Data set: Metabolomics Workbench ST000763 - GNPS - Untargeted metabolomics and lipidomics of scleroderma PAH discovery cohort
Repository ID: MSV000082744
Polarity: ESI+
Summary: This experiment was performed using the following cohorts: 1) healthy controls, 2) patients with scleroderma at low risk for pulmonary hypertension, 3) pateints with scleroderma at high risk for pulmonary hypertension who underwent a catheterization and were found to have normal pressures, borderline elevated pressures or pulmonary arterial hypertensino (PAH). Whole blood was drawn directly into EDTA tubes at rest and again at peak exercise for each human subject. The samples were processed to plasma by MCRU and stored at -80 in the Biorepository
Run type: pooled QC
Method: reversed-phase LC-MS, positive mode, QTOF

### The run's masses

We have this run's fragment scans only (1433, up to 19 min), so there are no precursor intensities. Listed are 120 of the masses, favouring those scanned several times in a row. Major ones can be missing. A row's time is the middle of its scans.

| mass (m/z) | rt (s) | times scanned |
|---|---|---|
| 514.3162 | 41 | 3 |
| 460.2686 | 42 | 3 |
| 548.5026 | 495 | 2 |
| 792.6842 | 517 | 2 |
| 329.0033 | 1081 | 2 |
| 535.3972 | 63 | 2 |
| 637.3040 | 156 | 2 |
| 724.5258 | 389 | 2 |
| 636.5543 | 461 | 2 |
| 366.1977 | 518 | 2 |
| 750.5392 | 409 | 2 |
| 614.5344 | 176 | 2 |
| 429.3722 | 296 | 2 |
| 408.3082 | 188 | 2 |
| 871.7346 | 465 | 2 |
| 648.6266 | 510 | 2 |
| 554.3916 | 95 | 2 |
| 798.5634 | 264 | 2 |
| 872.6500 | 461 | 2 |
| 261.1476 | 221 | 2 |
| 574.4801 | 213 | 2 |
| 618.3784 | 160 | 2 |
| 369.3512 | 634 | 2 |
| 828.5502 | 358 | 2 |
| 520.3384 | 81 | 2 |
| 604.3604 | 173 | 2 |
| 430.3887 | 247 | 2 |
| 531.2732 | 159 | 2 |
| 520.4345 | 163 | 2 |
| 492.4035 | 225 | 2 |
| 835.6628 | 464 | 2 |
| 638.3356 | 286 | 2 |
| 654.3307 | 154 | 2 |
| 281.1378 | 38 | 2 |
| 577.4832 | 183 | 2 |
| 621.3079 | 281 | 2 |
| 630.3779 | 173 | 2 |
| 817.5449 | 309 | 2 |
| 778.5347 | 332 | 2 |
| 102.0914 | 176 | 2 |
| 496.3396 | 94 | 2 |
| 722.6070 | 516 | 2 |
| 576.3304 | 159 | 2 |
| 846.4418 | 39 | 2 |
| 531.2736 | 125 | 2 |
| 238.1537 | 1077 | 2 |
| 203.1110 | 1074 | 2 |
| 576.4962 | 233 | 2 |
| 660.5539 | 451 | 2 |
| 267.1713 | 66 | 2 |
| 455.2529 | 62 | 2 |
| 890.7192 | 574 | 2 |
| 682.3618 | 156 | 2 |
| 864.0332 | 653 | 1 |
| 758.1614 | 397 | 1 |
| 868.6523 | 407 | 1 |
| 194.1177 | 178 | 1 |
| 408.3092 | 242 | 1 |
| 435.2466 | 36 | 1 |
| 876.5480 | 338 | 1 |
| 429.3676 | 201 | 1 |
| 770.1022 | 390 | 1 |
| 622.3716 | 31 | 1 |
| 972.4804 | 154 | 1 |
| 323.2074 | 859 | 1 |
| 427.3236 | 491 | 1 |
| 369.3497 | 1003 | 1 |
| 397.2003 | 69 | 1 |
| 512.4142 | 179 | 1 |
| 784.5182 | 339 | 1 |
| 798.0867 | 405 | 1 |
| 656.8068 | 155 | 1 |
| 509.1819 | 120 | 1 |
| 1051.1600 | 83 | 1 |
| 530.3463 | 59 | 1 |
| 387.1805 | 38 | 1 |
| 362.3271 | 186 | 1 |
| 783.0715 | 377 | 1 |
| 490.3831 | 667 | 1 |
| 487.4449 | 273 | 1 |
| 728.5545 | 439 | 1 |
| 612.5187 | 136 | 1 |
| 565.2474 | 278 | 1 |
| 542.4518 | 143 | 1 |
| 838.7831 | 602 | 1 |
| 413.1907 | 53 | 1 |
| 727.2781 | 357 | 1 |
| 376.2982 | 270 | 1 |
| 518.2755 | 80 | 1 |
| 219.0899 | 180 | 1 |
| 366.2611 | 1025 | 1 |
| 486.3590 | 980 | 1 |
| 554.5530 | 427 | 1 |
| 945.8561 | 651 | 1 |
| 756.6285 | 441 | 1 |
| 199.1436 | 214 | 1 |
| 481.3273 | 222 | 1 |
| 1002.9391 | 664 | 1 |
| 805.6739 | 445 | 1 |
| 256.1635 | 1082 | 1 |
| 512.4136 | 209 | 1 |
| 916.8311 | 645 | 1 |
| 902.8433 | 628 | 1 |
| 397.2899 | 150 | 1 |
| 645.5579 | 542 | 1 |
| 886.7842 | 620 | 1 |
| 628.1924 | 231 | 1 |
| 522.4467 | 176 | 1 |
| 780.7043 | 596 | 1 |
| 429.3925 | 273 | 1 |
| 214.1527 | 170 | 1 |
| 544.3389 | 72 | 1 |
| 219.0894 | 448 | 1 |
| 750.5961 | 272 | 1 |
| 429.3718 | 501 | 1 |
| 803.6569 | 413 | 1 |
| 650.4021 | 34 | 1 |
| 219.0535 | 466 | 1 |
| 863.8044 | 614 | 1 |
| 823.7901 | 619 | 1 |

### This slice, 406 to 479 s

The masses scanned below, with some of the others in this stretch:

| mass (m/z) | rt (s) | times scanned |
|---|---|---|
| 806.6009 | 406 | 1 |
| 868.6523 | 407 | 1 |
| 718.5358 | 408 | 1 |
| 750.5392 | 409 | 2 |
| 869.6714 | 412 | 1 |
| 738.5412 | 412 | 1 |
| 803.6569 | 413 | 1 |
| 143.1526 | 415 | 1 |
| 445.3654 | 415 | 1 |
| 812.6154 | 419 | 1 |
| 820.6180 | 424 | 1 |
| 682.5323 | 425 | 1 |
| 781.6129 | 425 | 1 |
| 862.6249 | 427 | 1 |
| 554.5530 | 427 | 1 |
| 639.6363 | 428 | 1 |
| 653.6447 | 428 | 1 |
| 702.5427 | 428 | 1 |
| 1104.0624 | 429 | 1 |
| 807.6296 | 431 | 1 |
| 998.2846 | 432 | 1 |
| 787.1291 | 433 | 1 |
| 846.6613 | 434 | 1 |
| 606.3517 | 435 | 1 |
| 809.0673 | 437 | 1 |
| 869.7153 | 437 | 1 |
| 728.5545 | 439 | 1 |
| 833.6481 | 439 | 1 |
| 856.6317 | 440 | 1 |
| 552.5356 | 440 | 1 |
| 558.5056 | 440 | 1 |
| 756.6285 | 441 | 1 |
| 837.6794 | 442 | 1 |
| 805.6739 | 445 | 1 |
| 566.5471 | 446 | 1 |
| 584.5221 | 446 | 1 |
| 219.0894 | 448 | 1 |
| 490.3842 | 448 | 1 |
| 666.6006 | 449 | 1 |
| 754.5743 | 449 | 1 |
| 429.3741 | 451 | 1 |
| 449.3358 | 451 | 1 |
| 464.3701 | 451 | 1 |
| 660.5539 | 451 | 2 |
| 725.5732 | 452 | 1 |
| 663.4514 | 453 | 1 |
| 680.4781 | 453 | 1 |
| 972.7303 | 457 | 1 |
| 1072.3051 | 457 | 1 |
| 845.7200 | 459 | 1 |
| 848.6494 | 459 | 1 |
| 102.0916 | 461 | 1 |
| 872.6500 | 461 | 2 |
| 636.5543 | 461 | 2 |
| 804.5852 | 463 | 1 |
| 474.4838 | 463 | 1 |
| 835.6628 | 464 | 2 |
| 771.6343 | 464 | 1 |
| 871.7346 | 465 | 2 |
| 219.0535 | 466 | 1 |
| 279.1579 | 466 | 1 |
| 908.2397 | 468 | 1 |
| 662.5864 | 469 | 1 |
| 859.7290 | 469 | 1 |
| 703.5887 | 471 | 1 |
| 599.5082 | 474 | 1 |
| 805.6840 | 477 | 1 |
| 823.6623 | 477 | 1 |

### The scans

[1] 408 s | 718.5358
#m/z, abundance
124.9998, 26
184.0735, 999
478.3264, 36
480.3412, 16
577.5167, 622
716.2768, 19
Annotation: Composition C39H77NO8P+; not identified further. A better scan would help confirm this. Confidence 0.98.
Assigned peaks:
  184.0735 C5H15NO4P+

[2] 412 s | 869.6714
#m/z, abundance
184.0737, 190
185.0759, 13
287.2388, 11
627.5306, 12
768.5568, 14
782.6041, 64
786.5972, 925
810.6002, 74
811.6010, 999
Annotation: Likely formula C49H90NO8P ([M+NH4]+, ion C49H94N2O8P+). Confidence 0.80.
Assigned peaks:
  184.0737 C5H15NO4P+
  782.6041 C45H85NO7P+ (loss of C4H9NO)
  786.5972 C48H83O6P+•
  810.6002 C46H85NO8P+ (loss of C3H9N)
  811.6010 C45H84N2O8P+ (loss of C4H10)

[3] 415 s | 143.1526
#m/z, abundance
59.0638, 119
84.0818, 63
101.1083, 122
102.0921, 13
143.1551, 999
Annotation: Likely formula C8H18N2 ([M+H]+, ion C8H19N2+). Confidence 0.87. Class: Organonitrogen compounds.
Assigned peaks:
  84.0818 C5H10N+ (loss of C3H9N)
  101.1083 C5H13N2+ (loss of C3H6)
  143.1551 C8H19N2+ (precursor)
Candidates for C8H18N2 [M+H]+, with the chance of each:
  0.06 N,N'-di(propan-2-yl)ethene-1,2-diamine, CC(C)NC=CNC(C)C
  0.06 N,N'-di(propan-2-yl)ethanimidamide, CC(=NC(C)C)NC(C)C
  0.88 none of these

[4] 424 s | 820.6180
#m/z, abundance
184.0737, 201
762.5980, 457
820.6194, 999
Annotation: Likely formula C48H86NO7P ([M+H]+, ion C48H87NO7P+). Confidence 0.83. Class: Glycerophospholipids.
Assigned peaks:
  184.0737 C5H15NO4P+
  762.5980 C46H83O6P+•
  820.6194 C48H87NO7P+ (precursor)

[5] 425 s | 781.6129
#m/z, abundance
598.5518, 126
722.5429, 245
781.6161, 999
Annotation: Tentative composition C43H87N2NaO6P+. A better scan would help confirm this.

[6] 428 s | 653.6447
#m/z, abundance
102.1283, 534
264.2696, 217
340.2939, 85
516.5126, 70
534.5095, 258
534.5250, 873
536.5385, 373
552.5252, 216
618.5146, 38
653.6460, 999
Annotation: Tentatively the lipid Cer 41:2;O2 (C41H79NO3, [M+NH4]+). The selected precursor is its M+2 isotope peak. Confidence 0.70.

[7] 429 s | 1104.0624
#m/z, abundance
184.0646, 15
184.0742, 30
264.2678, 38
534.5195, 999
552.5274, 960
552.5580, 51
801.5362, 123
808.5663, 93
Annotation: Tentative composition C70H139N2O6+. Much of the strong signal is not assigned to this ion.

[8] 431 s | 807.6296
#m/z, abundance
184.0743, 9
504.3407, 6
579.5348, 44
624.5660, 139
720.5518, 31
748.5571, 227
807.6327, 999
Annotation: Composition C45H89N2NaO6P+; not identified further.

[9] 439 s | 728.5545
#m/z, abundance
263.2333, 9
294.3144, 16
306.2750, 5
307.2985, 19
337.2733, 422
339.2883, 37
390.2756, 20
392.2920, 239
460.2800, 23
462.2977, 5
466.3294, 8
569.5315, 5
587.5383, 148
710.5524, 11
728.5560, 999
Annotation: Tentatively the lipid PE O-36:3 (C41H78NO7P, [M+H]+). Confidence 0.52.
Assigned peaks:
  307.2985 C21H39O+
  337.2733 C21H37O3+
  339.2883 C21H39O3+
  390.2756 C20H41NO4P+
  392.2920 C20H43NO4P+
  587.5383 C39H71O3+
  728.5560 C41H79NO7P+ (precursor)

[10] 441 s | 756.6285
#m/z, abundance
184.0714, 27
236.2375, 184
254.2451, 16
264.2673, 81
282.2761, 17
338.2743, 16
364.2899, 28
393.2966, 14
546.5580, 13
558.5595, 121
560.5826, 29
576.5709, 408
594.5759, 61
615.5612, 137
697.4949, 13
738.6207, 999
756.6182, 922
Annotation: Tentative composition C44H86NO8+. A better scan would help confirm this.

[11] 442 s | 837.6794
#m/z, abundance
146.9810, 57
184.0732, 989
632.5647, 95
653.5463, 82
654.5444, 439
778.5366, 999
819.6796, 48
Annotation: Tentative composition C49H94N2O6P+. Confidence 0.79.
Assigned peaks:
  184.0732 C5H15NO4P+
  819.6796 C49H92N2O5P+ (loss of H2O)

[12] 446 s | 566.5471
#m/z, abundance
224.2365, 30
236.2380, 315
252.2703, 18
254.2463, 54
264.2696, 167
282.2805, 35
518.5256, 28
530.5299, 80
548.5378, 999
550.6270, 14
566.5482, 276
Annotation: Tentatively the lipid Cer 36:1;O2 (C36H71NO3, [M+H]+).

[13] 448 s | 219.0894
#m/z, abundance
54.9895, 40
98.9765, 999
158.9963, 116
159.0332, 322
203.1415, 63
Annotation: Reads as metal adduct ion. Confidence 0.71.

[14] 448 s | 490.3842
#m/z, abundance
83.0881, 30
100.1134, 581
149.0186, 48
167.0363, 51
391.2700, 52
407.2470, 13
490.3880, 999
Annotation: Tentative composition C30H52NO4+. A better scan would help confirm this.

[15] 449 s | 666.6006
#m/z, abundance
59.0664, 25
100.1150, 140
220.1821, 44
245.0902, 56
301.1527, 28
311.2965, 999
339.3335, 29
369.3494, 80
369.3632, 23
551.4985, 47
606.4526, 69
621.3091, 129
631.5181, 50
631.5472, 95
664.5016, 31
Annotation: Tentative composition C41H80NO5+.
Assigned peaks:
  311.2965 C20H39O2+

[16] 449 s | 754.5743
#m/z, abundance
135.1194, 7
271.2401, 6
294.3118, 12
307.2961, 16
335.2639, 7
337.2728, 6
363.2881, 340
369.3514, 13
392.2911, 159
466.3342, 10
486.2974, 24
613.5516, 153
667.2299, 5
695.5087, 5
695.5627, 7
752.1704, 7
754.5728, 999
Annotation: Tentatively the lipid PE O-38:4 (C43H80NO7P, [M+H]+). Confidence 0.60.
Assigned peaks:
  363.2881 C23H39O3+
  392.2911 C20H43NO4P+
  486.2974 C25H45NO6P+
  754.5728 C43H81NO7P+ (precursor)

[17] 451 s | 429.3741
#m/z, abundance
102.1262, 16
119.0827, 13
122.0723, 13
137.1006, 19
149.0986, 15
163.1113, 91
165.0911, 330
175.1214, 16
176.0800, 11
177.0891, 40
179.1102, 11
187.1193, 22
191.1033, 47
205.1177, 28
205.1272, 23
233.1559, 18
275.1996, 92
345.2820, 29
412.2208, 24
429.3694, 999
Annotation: Formula candidates: C29H49O2+ 0.20. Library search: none.

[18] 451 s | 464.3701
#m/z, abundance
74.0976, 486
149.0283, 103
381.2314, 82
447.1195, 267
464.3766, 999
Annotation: Tentative composition C28H50NO4+. Confidence 0.73. Class: Steroids and steroid derivatives. A better scan would help confirm this.
Assigned peaks:
  74.0976 C4H12N+
  464.3766 C28H50NO4+ (precursor)

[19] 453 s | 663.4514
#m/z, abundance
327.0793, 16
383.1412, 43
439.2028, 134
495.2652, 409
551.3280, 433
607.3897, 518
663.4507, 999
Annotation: Level 2: Tris(2,4-di-tert-butylphenyl)phosphate | C42H63O4P | [M+H]+ | CC(C)(C)c1ccc(OP(=O)(Oc2ccc(C(C)(C)C)cc2C(C)(C)C)Oc2ccc(C(C)(C)C)cc2C(C)(C)C)c(C(C)(C)C)c1.
Assigned peaks:
  383.1412 C22H24O4P+
  439.2028 C26H32O4P+
  495.2652 C30H40O4P+
  551.3280 C34H48O4P+
  607.3897 C38H56O4P+ (loss of C4H8)
  663.4507 C42H64O4P+ (precursor)

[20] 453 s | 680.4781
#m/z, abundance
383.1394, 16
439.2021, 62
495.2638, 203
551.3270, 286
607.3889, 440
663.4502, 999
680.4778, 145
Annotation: Elutes with scan 19, and together they fit one molecule, C42H63O4P, as [M+H]+ there and [M+NH4]+ here. That would make the ion C42H67NO4P+.

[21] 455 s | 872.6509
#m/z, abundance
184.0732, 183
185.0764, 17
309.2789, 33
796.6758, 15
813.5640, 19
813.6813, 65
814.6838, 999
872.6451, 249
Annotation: Tentative composition C50H92NNaO7P+. Much of the strong signal is not assigned to this ion.

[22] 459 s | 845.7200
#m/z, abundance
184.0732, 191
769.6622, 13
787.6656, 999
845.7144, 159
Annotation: Tentative composition C48H97N2O9+. Another ion of the same compound would help confirm this. Confidence 0.61.
Assigned peaks:
  787.6656 C46H91O9+ (loss of C2H6N2)
  845.7144 C48H97N2O9+ (precursor)

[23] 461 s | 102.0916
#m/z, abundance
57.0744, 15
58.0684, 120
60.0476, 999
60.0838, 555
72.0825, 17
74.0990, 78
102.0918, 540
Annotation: Tentative composition C5H12NO+.

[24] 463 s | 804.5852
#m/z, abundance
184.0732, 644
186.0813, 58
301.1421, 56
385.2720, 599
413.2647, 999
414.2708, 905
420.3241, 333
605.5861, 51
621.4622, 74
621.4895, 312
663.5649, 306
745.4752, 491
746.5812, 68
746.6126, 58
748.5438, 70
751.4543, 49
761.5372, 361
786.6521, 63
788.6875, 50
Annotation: Tentative composition C47H83NO7P+. Confidence 0.79. Class: Glycerophospholipids. A better scan would help confirm this.
Assigned peaks:
  184.0732 C5H15NO4P+
  301.1421 C11H26O7P+
  385.2720 C18H42O6P+
  420.3241 C22H47NO4P+
  605.5861 C40H77O3+
  761.5372 C44H76NO7P+•

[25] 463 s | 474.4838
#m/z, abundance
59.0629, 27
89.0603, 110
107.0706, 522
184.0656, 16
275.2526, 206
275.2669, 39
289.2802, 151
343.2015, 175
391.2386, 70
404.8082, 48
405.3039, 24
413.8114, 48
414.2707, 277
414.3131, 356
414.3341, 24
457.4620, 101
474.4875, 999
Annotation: Low-mass fragments fit 107.0706 C4H11O3+, 89.0603 C4H9O2+. Possible markers: 89.0603 (polyethylene glycol unit). Formula: undetermined. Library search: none.

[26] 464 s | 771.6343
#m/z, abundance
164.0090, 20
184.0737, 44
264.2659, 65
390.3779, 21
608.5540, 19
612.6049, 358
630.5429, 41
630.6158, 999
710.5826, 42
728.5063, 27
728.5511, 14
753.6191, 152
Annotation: Composition C44H88N2O6P+; not identified further. A better scan would help confirm this.

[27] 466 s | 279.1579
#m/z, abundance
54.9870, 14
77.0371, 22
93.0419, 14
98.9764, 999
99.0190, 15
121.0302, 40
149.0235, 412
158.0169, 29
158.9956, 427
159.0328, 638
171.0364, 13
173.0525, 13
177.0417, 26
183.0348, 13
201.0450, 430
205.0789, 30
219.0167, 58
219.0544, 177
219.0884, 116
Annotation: Probably not a sample metabolite as such: calcium adduct ion, CaC10H27N2O4+. Confidence 0.73.

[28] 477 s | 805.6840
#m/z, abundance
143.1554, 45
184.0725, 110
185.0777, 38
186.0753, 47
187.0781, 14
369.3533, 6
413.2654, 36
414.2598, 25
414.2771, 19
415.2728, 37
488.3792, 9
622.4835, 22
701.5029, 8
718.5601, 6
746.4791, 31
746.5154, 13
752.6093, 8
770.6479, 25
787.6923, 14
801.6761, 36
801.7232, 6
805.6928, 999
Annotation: Precursor loses H2O + NH3 to 770.6479. Low-mass fragments fit 143.1554 C8H19N2+. Formula: undetermined. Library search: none.

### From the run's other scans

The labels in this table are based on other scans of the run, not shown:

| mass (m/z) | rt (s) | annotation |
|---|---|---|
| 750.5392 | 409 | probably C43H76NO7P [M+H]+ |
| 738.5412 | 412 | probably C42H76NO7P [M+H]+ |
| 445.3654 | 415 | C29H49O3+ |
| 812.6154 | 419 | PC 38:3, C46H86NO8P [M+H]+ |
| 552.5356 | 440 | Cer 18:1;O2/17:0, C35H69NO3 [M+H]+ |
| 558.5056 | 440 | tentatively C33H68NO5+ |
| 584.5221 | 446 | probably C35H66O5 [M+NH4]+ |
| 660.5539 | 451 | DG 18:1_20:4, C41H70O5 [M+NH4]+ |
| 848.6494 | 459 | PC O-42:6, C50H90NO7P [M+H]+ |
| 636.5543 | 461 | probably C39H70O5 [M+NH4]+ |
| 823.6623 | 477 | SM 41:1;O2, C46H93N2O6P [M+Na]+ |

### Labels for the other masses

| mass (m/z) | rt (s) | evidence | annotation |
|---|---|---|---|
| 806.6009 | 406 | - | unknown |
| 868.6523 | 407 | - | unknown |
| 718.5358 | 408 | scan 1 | probably C39H77NO8P+ |
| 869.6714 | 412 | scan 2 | probably C49H90NO8P [M+NH4]+ |
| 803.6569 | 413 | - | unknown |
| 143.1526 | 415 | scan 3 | probably C8H18N2 [M+H]+ |
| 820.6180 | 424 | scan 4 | probably C48H86NO7P [M+H]+ |
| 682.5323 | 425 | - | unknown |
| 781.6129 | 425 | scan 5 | tentatively C43H87N2NaO6P+ |
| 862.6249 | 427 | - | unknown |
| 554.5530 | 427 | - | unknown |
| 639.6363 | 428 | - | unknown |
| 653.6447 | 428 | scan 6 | perhaps an isotope peak of C41H83N2O3+ |
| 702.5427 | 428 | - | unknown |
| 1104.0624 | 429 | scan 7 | tentatively C70H139N2O6+ (the spectrum may be mixed) |
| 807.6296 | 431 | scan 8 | probably C45H89N2NaO6P+ |
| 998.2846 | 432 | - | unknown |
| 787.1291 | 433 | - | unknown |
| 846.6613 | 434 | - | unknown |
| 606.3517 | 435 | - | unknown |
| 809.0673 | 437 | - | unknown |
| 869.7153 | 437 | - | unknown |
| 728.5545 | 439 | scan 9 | tentatively PE O-36:3, C41H78NO7P [M+H]+ |
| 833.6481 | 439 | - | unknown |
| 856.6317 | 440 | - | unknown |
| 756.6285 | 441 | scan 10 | tentatively C44H86NO8+ |
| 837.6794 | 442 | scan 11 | tentatively C49H94N2O6P+ |
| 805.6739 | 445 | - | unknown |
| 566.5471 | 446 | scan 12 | tentatively Cer 36:1;O2, C36H71NO3 [M+H]+ |
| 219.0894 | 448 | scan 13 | probably a metal adduct ion |
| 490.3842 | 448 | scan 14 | tentatively C30H52NO4+ |
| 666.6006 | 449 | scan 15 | tentatively C41H80NO5+ |
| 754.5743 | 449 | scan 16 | tentatively PE O-38:4, C43H80NO7P [M+H]+ |
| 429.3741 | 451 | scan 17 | unknown |
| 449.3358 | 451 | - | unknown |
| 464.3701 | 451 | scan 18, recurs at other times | tentatively C28H50NO4+ (perhaps background, or a peak's tail) |
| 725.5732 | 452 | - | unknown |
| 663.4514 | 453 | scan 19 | putatively Tris(2,4-di-tert-butylphenyl)phosphate, C42H63O4P [M+H]+, usually a lab contaminant |
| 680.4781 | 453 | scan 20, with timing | probably [M+NH4]+ of the molecule that gives 663.4514 (putatively Tris(2,4-di-tert-butylphenyl)phosphate), usually a lab contaminant |
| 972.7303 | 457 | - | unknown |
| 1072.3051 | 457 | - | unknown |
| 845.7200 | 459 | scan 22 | tentatively C48H97N2O9+ |
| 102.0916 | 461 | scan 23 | tentatively C5H12NO+ |
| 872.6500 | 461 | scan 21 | tentatively C50H92NNaO7P+ (the spectrum may be mixed) |
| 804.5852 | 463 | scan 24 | tentatively C47H83NO7P+ |
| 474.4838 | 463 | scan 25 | unknown |
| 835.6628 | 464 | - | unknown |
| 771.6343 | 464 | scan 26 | probably C44H88N2O6P+ |
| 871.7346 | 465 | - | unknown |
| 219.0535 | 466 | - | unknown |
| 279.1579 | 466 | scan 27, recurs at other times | probably a calcium adduct ion (perhaps background, or a peak's tail) |
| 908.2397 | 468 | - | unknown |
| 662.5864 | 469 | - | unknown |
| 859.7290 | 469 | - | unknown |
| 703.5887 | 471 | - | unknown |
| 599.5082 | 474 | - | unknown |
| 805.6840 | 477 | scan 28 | unknown |

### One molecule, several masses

- At 453 s, 2 masses probably come from one molecule, putatively Tris(2,4-di-tert-butylphenyl)phosphate (C42H63O4P), usually a lab contaminant: 663.4514 [M+H]+ and 680.4781 [M+NH4]+.